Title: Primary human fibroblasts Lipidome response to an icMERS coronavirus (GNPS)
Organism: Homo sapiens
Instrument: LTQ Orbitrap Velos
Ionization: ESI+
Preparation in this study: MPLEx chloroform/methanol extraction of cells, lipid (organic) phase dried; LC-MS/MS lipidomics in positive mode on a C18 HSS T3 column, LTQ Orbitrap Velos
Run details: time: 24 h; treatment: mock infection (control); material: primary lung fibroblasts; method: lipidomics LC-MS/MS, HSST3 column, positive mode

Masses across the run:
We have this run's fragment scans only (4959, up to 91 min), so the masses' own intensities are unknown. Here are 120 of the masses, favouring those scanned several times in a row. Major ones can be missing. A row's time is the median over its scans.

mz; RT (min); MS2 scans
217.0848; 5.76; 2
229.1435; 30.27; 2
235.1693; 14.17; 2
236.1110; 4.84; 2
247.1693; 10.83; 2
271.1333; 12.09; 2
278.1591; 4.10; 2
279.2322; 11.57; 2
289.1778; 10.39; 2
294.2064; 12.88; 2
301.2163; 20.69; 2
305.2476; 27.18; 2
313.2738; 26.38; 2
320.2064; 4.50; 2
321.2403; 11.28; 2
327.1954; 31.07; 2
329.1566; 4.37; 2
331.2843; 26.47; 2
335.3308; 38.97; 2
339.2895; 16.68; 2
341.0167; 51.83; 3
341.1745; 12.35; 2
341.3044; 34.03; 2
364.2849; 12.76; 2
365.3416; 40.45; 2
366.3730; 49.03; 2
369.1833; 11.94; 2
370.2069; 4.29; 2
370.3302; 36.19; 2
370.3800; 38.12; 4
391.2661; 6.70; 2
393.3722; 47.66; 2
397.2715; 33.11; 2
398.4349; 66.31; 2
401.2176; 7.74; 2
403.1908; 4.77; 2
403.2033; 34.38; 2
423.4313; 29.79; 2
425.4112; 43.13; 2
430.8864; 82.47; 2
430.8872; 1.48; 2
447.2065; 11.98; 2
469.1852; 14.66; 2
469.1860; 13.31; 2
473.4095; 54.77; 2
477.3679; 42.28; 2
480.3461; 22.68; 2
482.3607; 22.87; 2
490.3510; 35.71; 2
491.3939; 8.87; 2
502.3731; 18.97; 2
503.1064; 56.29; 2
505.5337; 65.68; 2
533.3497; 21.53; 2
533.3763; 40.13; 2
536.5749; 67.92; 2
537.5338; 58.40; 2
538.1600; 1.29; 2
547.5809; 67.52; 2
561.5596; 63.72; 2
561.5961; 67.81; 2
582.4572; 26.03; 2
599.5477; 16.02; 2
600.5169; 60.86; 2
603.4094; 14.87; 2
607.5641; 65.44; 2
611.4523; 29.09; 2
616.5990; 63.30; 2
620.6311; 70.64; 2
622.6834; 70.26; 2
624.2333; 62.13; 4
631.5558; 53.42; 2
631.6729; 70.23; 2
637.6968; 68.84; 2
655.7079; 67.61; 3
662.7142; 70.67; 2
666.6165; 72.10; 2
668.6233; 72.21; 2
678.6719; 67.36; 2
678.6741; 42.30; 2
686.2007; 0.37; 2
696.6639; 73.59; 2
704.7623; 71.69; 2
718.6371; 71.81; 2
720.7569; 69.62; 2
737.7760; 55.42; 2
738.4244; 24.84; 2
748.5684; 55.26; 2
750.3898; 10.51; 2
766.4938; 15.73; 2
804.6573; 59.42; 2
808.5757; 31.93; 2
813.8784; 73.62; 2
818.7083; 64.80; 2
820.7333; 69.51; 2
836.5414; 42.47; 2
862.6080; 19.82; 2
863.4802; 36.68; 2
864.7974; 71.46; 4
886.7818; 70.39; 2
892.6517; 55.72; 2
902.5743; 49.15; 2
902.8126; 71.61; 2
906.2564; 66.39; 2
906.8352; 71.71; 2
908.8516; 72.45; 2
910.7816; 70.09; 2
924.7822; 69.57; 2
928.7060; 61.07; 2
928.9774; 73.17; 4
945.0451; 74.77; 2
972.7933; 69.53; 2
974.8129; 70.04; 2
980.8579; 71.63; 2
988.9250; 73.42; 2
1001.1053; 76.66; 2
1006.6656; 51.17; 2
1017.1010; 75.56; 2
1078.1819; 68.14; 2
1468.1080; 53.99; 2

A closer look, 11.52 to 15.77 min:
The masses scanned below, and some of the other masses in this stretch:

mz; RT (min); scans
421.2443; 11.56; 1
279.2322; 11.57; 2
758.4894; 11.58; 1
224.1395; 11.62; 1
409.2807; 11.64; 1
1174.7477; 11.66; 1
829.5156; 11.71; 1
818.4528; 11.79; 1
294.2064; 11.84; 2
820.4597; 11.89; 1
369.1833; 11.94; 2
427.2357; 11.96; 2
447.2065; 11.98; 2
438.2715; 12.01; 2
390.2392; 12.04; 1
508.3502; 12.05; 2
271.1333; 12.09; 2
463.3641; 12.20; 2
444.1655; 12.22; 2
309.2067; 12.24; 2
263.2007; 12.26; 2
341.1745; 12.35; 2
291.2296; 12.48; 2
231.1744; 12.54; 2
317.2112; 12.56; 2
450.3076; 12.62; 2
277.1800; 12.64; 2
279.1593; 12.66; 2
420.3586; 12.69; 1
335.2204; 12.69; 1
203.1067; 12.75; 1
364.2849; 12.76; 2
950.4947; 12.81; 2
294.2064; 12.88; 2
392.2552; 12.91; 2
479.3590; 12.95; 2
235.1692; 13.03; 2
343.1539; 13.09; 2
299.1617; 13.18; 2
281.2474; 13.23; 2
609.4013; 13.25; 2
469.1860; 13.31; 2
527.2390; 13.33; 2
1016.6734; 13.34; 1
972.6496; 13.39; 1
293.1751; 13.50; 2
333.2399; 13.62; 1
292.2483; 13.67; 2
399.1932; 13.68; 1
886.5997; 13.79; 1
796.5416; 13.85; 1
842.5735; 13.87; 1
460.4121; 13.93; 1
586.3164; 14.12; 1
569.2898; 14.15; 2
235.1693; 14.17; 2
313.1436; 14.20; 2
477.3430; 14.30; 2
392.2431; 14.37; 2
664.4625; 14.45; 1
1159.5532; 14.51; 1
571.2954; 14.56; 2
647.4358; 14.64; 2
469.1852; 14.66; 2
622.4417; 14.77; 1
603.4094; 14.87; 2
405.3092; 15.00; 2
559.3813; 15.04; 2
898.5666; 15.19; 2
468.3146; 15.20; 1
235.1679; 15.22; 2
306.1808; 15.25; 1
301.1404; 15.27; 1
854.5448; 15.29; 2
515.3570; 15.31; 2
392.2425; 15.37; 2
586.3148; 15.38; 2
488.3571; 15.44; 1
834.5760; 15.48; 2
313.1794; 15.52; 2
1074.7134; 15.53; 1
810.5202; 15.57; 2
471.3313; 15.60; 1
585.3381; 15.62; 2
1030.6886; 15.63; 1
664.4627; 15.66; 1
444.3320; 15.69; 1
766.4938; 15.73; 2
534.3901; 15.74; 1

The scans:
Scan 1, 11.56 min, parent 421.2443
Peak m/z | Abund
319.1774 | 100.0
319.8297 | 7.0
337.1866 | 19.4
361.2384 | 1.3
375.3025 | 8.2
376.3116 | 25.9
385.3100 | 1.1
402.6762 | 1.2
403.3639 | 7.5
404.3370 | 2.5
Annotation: Ranked ion formulas (unconfirmed): C20H37O9+ 0.14. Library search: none.

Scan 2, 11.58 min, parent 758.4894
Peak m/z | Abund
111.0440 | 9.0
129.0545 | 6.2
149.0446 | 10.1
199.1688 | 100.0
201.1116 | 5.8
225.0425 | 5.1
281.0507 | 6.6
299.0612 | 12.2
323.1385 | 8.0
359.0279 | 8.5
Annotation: [M+NH4]+ of C36H68O15; a weak lead is CCCCCCCCCC(=O)OCCOCCOCCOCCOCCOCCOCCOCCOCCOCCOC(=O)CCCCC(=O)O or something close to it. Estimated probability 0.51.
Fragment ions:
111.0440 = C6H7O2+
129.0545 = C6H9O3+
149.0446 = C5H9O5+
199.1688 = C12H23O2+
201.1116 = C10H17O4+
281.0507 = C9H13O10+
299.0612 = C9H15O11+
Possible structures for C36H68O15 [M+NH4]+ (probability):
CCCCCCCCCC(=O)OCCOCCOCCOCCOCCOCCOCCOCCOCCOCCOC(=O)CCCCC(=O)O: 0.36
other: 0.64

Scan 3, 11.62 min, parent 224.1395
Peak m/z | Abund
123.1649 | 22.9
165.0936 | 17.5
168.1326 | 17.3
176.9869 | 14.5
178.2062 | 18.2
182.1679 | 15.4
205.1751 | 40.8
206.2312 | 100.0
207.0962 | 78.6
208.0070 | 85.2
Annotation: Ion formula C11H18N3O2+; adduct and structure open. This scan alone may not settle the call. Some main peaks are unassigned, so the spectrum may be mixed.

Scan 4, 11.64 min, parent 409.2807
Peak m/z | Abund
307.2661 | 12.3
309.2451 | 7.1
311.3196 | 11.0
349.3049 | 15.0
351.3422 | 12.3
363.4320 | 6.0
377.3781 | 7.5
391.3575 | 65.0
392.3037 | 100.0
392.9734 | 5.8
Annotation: Best ion formula, uncertain: C21H37N4O4+. This ion alone may not settle the call. Some main peaks are unassigned, so the spectrum may be mixed.

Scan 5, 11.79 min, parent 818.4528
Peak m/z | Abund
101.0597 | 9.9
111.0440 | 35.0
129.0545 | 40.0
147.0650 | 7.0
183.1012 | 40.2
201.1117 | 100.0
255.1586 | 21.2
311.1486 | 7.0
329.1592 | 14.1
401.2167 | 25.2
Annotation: [M+NH4]+ of C40H64O16; best candidate, uncertain: O=C1CCCCC(=O)OCCCCOC(=O)CCCCC(=O)OCCCCOC(=O)CCCCC(=O)OCCCCOC(=O)CCCCC(=O)OCCCCO1. Estimated probability 0.61.
Fragment ions:
101.0597 = C5H9O2+
111.0440 = C6H7O2+
129.0545 = C6H9O3+
147.0650 = C6H11O4+
183.1012 = C10H15O3+
201.1117 = C10H17O4+
255.1586 = C14H23O4+
311.1486 = C16H23O6+
329.1592 = C16H25O7+
401.2167 = C20H33O8+
Possible structures for C40H64O16 [M+NH4]+ (probability):
O=C1CCCCC(=O)OCCCCOC(=O)CCCCC(=O)OCCCCOC(=O)CCCCC(=O)OCCCCOC(=O)CCCCC(=O)OCCCCO1: 0.61
other: 0.39

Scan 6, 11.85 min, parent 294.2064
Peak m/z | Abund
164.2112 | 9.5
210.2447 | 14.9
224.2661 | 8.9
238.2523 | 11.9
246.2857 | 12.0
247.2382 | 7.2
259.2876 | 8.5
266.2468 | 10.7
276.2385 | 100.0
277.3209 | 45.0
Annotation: Ion formula C17H28NO3+; adduct and structure open. This scan alone may not settle the call. Some main peaks are unassigned, so the spectrum may be mixed.

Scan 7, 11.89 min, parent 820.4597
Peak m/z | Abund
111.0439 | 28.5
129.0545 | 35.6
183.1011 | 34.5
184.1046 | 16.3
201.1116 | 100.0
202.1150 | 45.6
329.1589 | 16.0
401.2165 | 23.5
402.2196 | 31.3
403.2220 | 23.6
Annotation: Best ion formula, uncertain: C40H68NO16+. The selected precursor is its M+2 isotope peak. Estimated probability 0.57.

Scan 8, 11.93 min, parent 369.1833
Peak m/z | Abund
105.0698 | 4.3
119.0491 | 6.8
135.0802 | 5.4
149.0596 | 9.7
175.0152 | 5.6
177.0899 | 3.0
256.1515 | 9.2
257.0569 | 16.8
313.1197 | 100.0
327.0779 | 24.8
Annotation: Best ion formula, uncertain: C21H25N2O4+. This scan alone may not settle the call. Estimated probability 0.62.
Fragment ions:
105.0698 = C8H9+
119.0491 = C8H7O+
135.0802 = C9H11O+
149.0596 = C9H9O2+
257.0569 = C13H9N2O4+
313.1197 = C17H17N2O4+

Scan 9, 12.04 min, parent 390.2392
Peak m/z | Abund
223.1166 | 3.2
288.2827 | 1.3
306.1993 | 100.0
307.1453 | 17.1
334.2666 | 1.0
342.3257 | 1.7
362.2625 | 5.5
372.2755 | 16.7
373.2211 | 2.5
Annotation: Best ion formula, uncertain: C21H32N3O4+. This scan alone may not settle the call.

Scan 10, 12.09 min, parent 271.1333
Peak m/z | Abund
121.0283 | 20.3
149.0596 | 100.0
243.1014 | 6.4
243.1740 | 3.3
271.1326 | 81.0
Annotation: [M+H]+ of C17H18O3; a weak lead is bis(4-ethoxyphenyl)methanone, CCOc1ccc(C(=O)c2ccc(OCC)cc2)cc1 or something close to it. Estimated probability 0.52. Class: Benzene and substituted derivatives.
Fragment ions:
121.0283 = C7H5O2+
149.0596 = C9H9O2+
243.1014 = C15H15O3+
271.1326 = C17H19O3+ precursor
Possible structures for C17H18O3 [M+H]+ (probability):
bis(4-ethoxyphenyl)methanone, CCOc1ccc(C(=O)c2ccc(OCC)cc2)cc1: 0.44
bis(3-ethyl-4-hydroxyphenyl)methanone, CCc1cc(C(=O)c2ccc(O)c(CC)c2)ccc1O: 0.03
other: 0.53

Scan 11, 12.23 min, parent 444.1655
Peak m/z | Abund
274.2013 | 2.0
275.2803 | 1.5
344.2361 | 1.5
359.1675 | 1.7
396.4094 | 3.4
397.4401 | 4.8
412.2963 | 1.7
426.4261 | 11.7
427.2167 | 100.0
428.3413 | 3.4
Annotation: Ion formula C23H26NO8+; adduct and structure open. This scan alone may not settle the call. Some main peaks are unassigned, so the spectrum may be mixed.

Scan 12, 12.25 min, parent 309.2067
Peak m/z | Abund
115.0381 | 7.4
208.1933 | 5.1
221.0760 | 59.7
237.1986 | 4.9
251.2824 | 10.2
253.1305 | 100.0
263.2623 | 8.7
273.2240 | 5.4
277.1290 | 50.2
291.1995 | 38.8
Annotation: Ion formula C18H29O4+; adduct and structure open. This scan alone may not settle the call. Some main peaks are unassigned, so the spectrum may be mixed.

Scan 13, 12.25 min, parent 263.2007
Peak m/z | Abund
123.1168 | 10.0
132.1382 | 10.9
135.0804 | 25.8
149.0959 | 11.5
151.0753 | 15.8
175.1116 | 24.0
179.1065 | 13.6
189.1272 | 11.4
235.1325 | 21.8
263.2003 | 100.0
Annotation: Best ion formula, uncertain: C17H27O2+. Estimated probability 0.89.
Fragment ions:
123.1168 = C9H15+
135.0804 = C9H11O+
149.0959 = C10H13O+
151.0753 = C9H11O2+
175.1116 = C12H15O+
179.1065 = C11H15O2+
189.1272 = C13H17O+
263.2003 = C17H27O2+ precursor

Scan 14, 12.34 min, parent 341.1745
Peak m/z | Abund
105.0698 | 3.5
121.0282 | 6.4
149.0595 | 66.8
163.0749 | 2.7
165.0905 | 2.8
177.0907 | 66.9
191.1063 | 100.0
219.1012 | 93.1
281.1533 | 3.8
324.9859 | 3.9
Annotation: Ion C21H25O4+, likely [M+H]+ of C21H24O4; structure open. This scan alone may not settle the call. Estimated probability 0.91.
Fragment ions:
121.0282 = C7H5O2+
149.0595 = C9H9O2+
177.0907 = C11H13O2+
191.1063 = C12H15O2+
219.1012 = C13H15O3+
Possible structures for C21H24O4 [M+H]+ (probability):
1,5-bis(4-ethoxyphenyl)pentane-1,5-dione, CCOc1ccc(C(=O)CCCC(=O)c2ccc(OCC)cc2)cc1: 0.45
1,5-bis(4-hydroxy-3,5-dimethylphenyl)pentane-1,5-dione, Cc1cc(C(=O)CCCC(=O)c2cc(C)c(O)c(C)c2)cc(C)c1O: 0.06
other: 0.49

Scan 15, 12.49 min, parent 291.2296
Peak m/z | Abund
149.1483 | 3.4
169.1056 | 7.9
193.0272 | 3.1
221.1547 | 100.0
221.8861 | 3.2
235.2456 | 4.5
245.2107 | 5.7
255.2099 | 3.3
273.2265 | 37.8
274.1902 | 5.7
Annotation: Best ion formula, uncertain: C17H32NaO2+. This ion alone may not settle the call. Some main peaks are unassigned, so the spectrum may be mixed.

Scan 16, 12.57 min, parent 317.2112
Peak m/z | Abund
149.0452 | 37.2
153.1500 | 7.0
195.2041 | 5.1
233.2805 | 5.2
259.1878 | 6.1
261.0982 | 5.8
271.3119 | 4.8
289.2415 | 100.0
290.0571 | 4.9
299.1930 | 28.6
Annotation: Ion formula C20H29O3+; adduct and structure open. This scan alone may not settle the call. Some main peaks are unassigned, so the spectrum may be mixed.

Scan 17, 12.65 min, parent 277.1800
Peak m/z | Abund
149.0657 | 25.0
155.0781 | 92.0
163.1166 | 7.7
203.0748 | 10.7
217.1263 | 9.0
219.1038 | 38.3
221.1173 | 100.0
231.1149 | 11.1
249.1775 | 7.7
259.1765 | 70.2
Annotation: Ion formula C17H25O3+; adduct and structure open. This scan alone may not settle the call. Some main peaks are unassigned, so the spectrum may be mixed.

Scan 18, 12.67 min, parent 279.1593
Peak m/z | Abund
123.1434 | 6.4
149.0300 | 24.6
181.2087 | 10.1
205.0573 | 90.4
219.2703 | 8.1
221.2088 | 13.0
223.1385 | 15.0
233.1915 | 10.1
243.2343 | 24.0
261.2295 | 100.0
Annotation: Ion formula C16H23O4+; adduct and structure open. This scan alone may not settle the call. Some main peaks are unassigned, so the spectrum may be mixed.

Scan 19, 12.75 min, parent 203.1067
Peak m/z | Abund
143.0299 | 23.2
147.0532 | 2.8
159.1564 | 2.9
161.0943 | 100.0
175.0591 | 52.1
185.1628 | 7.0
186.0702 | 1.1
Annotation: Best ion formula, uncertain: C13H15O2+. Estimated probability 0.62.
Fragment ions:
161.0943 = C11H13O+

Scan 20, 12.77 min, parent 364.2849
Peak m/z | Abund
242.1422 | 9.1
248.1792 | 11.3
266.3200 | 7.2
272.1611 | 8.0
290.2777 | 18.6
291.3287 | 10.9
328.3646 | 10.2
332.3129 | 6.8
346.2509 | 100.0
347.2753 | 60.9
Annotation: Best ion formula, uncertain: C22H38NO3+. This scan alone may not settle the call. Estimated probability 0.83.

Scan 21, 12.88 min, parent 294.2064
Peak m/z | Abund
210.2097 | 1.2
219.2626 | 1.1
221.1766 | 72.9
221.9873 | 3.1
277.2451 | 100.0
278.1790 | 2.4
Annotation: Best ion formula, uncertain: C17H28NO3+. Some main peaks are unassigned, so the spectrum may be mixed.

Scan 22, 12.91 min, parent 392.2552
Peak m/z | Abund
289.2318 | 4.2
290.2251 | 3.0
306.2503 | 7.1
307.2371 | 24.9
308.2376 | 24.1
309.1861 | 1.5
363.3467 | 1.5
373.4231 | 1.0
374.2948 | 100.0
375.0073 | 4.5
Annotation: Best ion formula, uncertain: C21H34N3O4+. This scan alone may not settle the call. Some main peaks are unassigned, so the spectrum may be mixed.

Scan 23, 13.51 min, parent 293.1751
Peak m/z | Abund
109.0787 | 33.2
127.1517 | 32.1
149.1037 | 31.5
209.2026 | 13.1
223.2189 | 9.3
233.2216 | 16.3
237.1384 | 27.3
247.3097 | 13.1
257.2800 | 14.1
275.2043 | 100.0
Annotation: Ion formula C17H25O4+; adduct and structure open. This scan alone may not settle the call. Some main peaks are unassigned, so the spectrum may be mixed.

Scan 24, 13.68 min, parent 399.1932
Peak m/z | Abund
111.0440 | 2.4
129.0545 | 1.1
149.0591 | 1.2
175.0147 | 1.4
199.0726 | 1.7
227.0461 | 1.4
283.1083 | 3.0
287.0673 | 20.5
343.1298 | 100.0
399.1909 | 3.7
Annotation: Mass differences fit C4H8 to 343.1298. Ranked ion formulas (unconfirmed): C22H27N2O5+ 0.14. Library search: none.

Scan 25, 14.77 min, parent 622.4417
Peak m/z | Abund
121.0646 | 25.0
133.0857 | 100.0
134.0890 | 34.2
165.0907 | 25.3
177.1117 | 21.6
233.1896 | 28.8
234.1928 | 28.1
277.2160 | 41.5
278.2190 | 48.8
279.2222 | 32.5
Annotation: Best ion formula, uncertain: C32H62NO10+. The selected precursor is its M+2 isotope peak. Estimated probability 0.59.

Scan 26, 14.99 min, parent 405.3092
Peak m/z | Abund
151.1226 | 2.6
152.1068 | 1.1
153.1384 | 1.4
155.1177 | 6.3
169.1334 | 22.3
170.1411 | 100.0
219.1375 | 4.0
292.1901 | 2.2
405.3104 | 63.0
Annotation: Ranked ion formulas (unconfirmed): C24H41N2O3+ 0.62. The first would be C24H40N2O3 as [M+H]+. Assuming C24H41N2O3+: fragments: 219.1375 C14H19O2+, 169.1334 C9H17N2O+, 155.1177 C8H15N2O+. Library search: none.

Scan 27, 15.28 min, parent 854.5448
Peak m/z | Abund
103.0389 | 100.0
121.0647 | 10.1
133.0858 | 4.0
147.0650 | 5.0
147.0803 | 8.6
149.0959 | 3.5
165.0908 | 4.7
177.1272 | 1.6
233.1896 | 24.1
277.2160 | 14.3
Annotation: [M+NH4]+ of C42H76O16; a weak lead is CCCCCCCCc1ccc(OCCOCCOCCOCCOCCOCCOCCOCCOCCOCCOCCOCCOCCOCC(=O)O)cc1 or something close to it. Estimated probability 0.51.
Fragment ions:
103.0389 = C4H7O3+
121.0647 = C8H9O+
133.0858 = C6H13O3+
147.0650 = C6H11O4+
147.0803 = C10H11O+
165.0908 = C10H13O2+
233.1896 = C16H25O+
277.2160 = C18H29O2+

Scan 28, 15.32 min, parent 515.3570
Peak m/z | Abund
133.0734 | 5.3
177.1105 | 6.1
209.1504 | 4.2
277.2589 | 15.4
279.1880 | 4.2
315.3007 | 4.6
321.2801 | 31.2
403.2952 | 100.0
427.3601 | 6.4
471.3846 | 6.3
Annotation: Ion formula C28H51O8+; adduct and structure open. This scan alone may not settle the call. Some main peaks are unassigned, so the spectrum may be mixed.

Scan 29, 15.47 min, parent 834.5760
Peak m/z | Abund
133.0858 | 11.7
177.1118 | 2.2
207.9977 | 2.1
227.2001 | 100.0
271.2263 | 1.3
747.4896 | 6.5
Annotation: Ion C40H84NO16+, likely [M+NH4]+ of C40H80O16; structure open. Estimated probability 0.84.
Fragment ions:
133.0858 = C6H13O3+
227.2001 = C14H27O2+
Possible structures for C40H80O16 [M+NH4]+ (probability):
CCCCCCCCCCCC(=O)OCCOCCOCCOCCOCCOCCOCCOCCOCCOCCOCCOCCOCCOCCO: 0.51
other: 0.49

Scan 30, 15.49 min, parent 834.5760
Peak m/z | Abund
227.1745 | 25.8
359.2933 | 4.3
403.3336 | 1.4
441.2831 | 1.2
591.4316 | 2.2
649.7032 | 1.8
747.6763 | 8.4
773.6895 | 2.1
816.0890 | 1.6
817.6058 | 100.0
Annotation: Best ion formula, uncertain: C40H84NO16+. This scan alone may not settle the call. Some main peaks are unassigned, so the spectrum may be mixed.

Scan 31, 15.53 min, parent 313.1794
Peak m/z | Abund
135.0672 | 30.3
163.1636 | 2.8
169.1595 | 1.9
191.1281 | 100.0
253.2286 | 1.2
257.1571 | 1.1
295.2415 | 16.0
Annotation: Ion formula C20H25O3+; adduct and structure open. This scan alone may not settle the call. Some main peaks are unassigned, so the spectrum may be mixed.

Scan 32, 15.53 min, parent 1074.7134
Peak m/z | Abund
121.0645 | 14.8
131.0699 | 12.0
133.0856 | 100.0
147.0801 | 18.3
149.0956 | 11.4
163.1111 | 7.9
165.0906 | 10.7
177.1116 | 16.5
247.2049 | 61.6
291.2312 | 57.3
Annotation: Best ion formula, uncertain: C53H104NO20+. Estimated probability 0.53.
Fragment ions:
121.0645 = C8H9O+
131.0699 = C6H11O3+
133.0856 = C6H13O3+
147.0801 = C10H11O+
149.0956 = C10H13O+
163.1111 = C11H15O+
165.0906 = C10H13O2+
177.1116 = C8H17O4+
247.2049 = C17H27O+
291.2312 = C19H31O2+
Possible structures for C53H100O20 [M+NH4]+ (probability):
CCCCCCCCCc1ccc(OCCOCCOCCOCCOCCOCCOCCOCCOCCOCCOCCOCCOCCOCCOCCOCCOCCOCCOCCO)cc1: 0.39
other: 0.61

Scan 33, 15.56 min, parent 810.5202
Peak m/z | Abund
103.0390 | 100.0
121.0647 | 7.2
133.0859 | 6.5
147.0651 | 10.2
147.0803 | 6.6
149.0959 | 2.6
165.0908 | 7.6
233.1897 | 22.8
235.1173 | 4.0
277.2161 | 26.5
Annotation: Ion C40H76NO15+, likely [M+NH4]+ of C40H72O15; structure open. Estimated probability 0.98.
Fragment ions:
103.0390 = C4H7O3+
121.0647 = C8H9O+
133.0859 = C6H13O3+
147.0651 = C6H11O4+
147.0803 = C10H11O+
165.0908 = C10H13O2+
233.1897 = C16H25O+
235.1173 = C10H19O6+
277.2161 = C18H29O2+
Possible structures for C40H72O15 [M+NH4]+ (probability):
CCCCCCCCc1ccc(OCCOCCOCCOCCOCCOCCOCCOCCOCCOCCOCCOCCOCC(=O)O)cc1: 0.25
CC(C)(C)CC(C)(C)c1ccc(OCCOCCOCCOCCOCCOCCOCCOCCOCCOCCOCCOCCOCC(=O)O)cc1 (in silico): 0.13
other: 0.62

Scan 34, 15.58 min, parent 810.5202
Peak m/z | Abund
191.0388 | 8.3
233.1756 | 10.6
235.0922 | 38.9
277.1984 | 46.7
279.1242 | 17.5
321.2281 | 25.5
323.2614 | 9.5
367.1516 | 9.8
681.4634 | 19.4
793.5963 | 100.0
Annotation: Ion formula C40H76NO15+; adduct and structure open. This scan alone may not settle the call. Some main peaks are unassigned, so the spectrum may be mixed.

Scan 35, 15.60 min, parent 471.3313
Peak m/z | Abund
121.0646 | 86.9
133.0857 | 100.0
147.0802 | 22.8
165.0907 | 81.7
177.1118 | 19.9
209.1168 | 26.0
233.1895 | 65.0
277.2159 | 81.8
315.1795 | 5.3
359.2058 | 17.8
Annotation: [M+H]+ of C26H46O7; a weak lead is CC(C)(C)CC(C)(C)c1ccc(OCCOCCOCCOCCOCCOCCO)cc1 or something close to it. Estimated probability 0.52.
Fragment ions:
121.0646 = C8H9O+
147.0802 = C10H11O+
165.0907 = C10H13O2+
209.1168 = C12H17O3+
233.1895 = C16H25O+
277.2159 = C18H29O2+
315.1795 = C16H27O6+
359.2058 = C18H31O7+
Possible structures for C26H46O7 [M+H]+ (probability):
CC(C)(C)CC(C)(C)c1ccc(OCCOCCOCCOCCOCCOCCO)cc1: 0.39
other: 0.61

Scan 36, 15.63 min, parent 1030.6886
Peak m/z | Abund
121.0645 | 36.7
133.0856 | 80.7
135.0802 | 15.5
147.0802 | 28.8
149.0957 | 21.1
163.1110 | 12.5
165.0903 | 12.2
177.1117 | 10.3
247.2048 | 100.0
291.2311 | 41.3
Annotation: Best ion formula, uncertain: C51H100NO19+. Estimated probability 0.61.
Fragment ions:
121.0645 = C8H9O+
133.0856 = C6H13O3+
135.0802 = C9H11O+
147.0802 = C10H11O+
149.0957 = C10H13O+
163.1110 = C11H15O+
165.0903 = C10H13O2+
177.1117 = C8H17O4+
247.2048 = C17H27O+
291.2311 = C19H31O2+
Possible structures for C51H96O19 [M+NH4]+ (probability):
CCCCCCCCCc1ccc(OCCOCCOCCOCCOCCOCCOCCOCCOCCOCCOCCOCCOCCOCCOCCOCCOCCOCCO)cc1: 0.39
other: 0.61

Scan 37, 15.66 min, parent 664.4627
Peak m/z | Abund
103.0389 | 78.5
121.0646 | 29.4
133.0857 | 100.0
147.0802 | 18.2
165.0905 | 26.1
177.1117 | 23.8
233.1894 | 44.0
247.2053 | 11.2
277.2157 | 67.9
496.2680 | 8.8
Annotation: [M+NH4]+ of C34H62O11; a weak lead is Oxtoxynol-10, CC(C)(C)CC(C)(C)c1ccc(OCCOCCOCCOCCOCCOCCOCCOCCOCCOCCO)cc1 or something close to it. Estimated probability 0.51.
Fragment ions:
103.0389 = C4H7O3+
121.0646 = C8H9O+
133.0857 = C6H13O3+
147.0802 = C10H11O+
165.0905 = C10H13O2+
177.1117 = C8H17O4+
233.1894 = C16H25O+
247.2053 = C17H27O+
277.2157 = C18H29O2+
Possible structures for C34H62O11 [M+NH4]+ (probability):
Oxtoxynol-10, CC(C)(C)CC(C)(C)c1ccc(OCCOCCOCCOCCOCCOCCOCCOCCOCCOCCO)cc1: 0.28
CCCCCCCCc1ccc(OCCOCCOCCOCCOCCOCCOCCOCCOCCOCCO)cc1: 0.09
CCCCCC(C)(C)c1ccc(OCCOCCOCCOCCOCCOCCOCCOCCOCCOCCO)cc1: 0.03
other: 0.60

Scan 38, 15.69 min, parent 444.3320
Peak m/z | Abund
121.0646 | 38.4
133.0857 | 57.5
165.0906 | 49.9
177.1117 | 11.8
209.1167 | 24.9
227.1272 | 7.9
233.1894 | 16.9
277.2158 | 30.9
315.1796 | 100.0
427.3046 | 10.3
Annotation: [M+NH4]+ of C24H42O6; best candidate, uncertain: CC(C)(C)CC(C)(C)c1ccc(OCCOCCOCCOCCOCCO)cc1. Estimated probability 0.58.
Fragment ions:
121.0646 = C8H9O+
165.0906 = C10H13O2+
209.1167 = C12H17O3+
227.1272 = C12H19O4+
233.1894 = C16H25O+
315.1796 = C16H27O6+
427.3046 = C24H43O6+
Possible structures for C24H42O6 [M+NH4]+ (probability):
CC(C)(C)CC(C)(C)c1ccc(OCCOCCOCCOCCOCCO)cc1: 0.58
CCCCCC(C)(C)c1ccc(OCCOCCOCCOCCOCCO)cc1: 0.04
other: 0.38

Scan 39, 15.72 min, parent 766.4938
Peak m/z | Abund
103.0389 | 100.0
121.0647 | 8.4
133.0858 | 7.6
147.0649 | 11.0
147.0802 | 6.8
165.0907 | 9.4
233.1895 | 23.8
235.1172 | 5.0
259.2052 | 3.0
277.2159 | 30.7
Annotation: [M+NH4]+ of C38H68O14; a weak lead is CCCCCCCCc1ccc(OCCOCCOCCOCCOCCOCCOCCOCCOCCOCCOCCOCC(=O)O)cc1 or something close to it. Estimated probability 0.51.
Fragment ions:
103.0389 = C4H7O3+
121.0647 = C8H9O+
133.0858 = C6H13O3+
147.0649 = C6H11O4+
147.0802 = C10H11O+
165.0907 = C10H13O2+
233.1895 = C16H25O+
235.1172 = C10H19O6+
277.2159 = C18H29O2+
Possible structures for C38H68O14 [M+NH4]+ (probability):
CCCCCCCCc1ccc(OCCOCCOCCOCCOCCOCCOCCOCCOCCOCCOCCOCC(=O)O)cc1: 0.20
CC(C)(C)CC(C)(C)c1ccc(OCCOCCOCCOCCOCCOCCOCCOCCOCCOCCOCCOCC(=O)O)cc1 (in silico): 0.13
other: 0.67

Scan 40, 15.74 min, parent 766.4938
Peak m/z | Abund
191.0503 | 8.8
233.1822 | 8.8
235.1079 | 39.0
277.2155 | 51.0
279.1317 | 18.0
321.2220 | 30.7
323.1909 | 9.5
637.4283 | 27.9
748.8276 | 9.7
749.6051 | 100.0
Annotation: Ion formula C38H72NO14+; adduct and structure open. This scan alone may not settle the call. Some main peaks are unassigned, so the spectrum may be mixed.

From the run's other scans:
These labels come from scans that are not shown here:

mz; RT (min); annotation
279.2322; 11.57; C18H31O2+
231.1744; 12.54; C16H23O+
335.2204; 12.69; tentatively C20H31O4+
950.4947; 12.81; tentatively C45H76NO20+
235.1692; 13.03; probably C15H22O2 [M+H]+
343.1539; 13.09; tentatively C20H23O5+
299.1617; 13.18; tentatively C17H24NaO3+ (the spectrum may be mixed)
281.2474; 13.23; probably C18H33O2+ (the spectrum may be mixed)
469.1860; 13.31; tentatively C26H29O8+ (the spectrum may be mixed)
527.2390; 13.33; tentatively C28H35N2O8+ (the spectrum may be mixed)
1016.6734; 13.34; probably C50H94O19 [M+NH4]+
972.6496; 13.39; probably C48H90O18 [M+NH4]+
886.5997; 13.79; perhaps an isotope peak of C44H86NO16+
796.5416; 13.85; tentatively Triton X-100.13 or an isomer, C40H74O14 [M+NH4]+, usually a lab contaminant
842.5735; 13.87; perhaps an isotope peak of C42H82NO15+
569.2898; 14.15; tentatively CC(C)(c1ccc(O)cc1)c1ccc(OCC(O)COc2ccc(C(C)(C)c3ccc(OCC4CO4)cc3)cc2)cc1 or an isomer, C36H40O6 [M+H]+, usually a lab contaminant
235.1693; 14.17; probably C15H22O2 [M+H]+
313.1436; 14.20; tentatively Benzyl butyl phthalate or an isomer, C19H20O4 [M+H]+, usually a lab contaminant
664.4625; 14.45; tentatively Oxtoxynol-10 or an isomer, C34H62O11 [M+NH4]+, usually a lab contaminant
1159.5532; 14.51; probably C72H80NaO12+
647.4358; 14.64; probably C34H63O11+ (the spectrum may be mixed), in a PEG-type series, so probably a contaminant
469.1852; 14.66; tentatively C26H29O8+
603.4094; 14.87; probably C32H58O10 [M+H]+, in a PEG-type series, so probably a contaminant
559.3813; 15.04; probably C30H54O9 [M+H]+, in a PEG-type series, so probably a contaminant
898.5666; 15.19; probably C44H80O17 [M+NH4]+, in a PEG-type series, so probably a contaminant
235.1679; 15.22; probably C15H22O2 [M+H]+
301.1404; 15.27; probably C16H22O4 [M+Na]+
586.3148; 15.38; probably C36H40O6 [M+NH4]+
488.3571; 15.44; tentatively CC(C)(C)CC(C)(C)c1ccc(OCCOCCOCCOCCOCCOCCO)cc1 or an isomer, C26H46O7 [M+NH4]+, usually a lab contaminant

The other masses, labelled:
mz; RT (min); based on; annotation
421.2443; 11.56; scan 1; unlabelled
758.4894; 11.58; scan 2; tentatively CCCCCCCCCC(=O)OCCOCCOCCOCCOCCOCCOCCOCCOCCOCCOC(=O)CCCCC(=O)O or an isomer, C36H68O15 [M+NH4]+, usually a lab contaminant
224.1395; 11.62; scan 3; probably C11H18N3O2+ (the spectrum may be mixed)
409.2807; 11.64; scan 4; tentatively C21H37N4O4+ (the spectrum may be mixed)
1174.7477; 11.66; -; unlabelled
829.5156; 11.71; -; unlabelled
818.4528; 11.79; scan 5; tentatively O=C1CCCCC(=O)OCCCCOC(=O)CCCCC(=O)OCCCCOC(=O)CCCCC(=O)OCCCCOC(=O)CCCCC(=O)OCCCCO1, C40H64O16 [M+NH4]+, usually a lab contaminant
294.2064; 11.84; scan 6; probably C17H28NO3+ (the spectrum may be mixed)
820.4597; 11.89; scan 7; perhaps an isotope peak of C40H68NO16+
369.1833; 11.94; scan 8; tentatively C21H25N2O4+
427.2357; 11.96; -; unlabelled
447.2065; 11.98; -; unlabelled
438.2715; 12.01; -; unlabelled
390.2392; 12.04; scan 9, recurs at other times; tentatively C21H32N3O4+ (perhaps background, or a peak's tail)
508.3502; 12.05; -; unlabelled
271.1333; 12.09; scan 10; tentatively bis(4-ethoxyphenyl)methanone or an isomer, C17H18O3 [M+H]+
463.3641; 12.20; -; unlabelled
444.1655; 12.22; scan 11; probably C23H26NO8+ (the spectrum may be mixed)
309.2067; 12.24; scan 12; probably C18H29O4+ (the spectrum may be mixed)
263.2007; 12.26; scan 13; tentatively C17H27O2+
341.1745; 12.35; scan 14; probably C21H24O4 [M+H]+
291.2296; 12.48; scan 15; tentatively C17H32NaO2+ (the spectrum may be mixed)
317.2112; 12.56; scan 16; probably C20H29O3+ (the spectrum may be mixed)
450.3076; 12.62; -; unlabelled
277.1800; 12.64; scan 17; probably C17H25O3+ (the spectrum may be mixed)
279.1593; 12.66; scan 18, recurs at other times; probably C16H23O4+ (the spectrum may be mixed) (perhaps background, or a peak's tail)
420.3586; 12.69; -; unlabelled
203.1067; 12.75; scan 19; tentatively C13H15O2+
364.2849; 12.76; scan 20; tentatively C22H38NO3+
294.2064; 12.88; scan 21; tentatively C17H28NO3+ (the spectrum may be mixed)
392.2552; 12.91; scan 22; tentatively C21H34N3O4+ (the spectrum may be mixed)
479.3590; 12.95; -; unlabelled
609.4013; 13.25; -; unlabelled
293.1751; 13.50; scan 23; probably C17H25O4+ (the spectrum may be mixed)
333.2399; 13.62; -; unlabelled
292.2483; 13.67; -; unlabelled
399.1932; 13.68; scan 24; unlabelled
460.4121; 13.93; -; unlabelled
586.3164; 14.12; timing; probably [M+NH4]+ of the molecule that gives 569.2898 (C36H40O6), usually a lab contaminant
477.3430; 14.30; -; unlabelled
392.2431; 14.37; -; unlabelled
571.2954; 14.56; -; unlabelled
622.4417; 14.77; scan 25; perhaps an isotope peak of C32H62NO10+
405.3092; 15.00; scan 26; unlabelled
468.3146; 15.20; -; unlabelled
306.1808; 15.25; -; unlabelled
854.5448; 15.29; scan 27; tentatively CCCCCCCCc1ccc(OCCOCCOCCOCCOCCOCCOCCOCCOCCOCCOCCOCCOCCOCC(=O)O)cc1 or an isomer, C42H76O16 [M+NH4]+, usually a lab contaminant
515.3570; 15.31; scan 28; probably C28H51O8+ (the spectrum may be mixed), in a PEG-type series, so probably a contaminant
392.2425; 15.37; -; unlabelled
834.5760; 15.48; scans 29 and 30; probably C40H80O16 [M+NH4]+
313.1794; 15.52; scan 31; probably C20H25O3+ (the spectrum may be mixed)
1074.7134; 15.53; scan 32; tentatively C53H104NO20+
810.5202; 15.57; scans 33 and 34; probably C40H72O15 [M+NH4]+, in a PEG-type series, so probably a contaminant
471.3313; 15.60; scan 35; tentatively CC(C)(C)CC(C)(C)c1ccc(OCCOCCOCCOCCOCCOCCO)cc1 or an isomer, C26H46O7 [M+H]+, usually a lab contaminant
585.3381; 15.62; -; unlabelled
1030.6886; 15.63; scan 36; tentatively C51H100NO19+
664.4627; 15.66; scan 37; tentatively Oxtoxynol-10 or an isomer, C34H62O11 [M+NH4]+, usually a lab contaminant
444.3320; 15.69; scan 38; tentatively CC(C)(C)CC(C)(C)c1ccc(OCCOCCOCCOCCOCCO)cc1, C24H42O6 [M+NH4]+, usually a lab contaminant
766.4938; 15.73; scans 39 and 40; tentatively CCCCCCCCc1ccc(OCCOCCOCCOCCOCCOCCOCCOCCOCCOCCOCCOCC(=O)O)cc1 or an isomer, C38H68O14 [M+NH4]+, usually a lab contaminant
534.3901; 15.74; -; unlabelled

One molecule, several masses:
- At 14.15 min, 2 masses probably come from one molecule, tentatively CC(C)(c1ccc(O)cc1)c1ccc(OCC(O)COc2ccc(C(C)(C)c3ccc(OCC4CO4)cc3)cc2)cc1 or an isomer (C36H40O6), usually a lab contaminant: 569.2898 [M+H]+ and 586.3164 [M+NH4]+.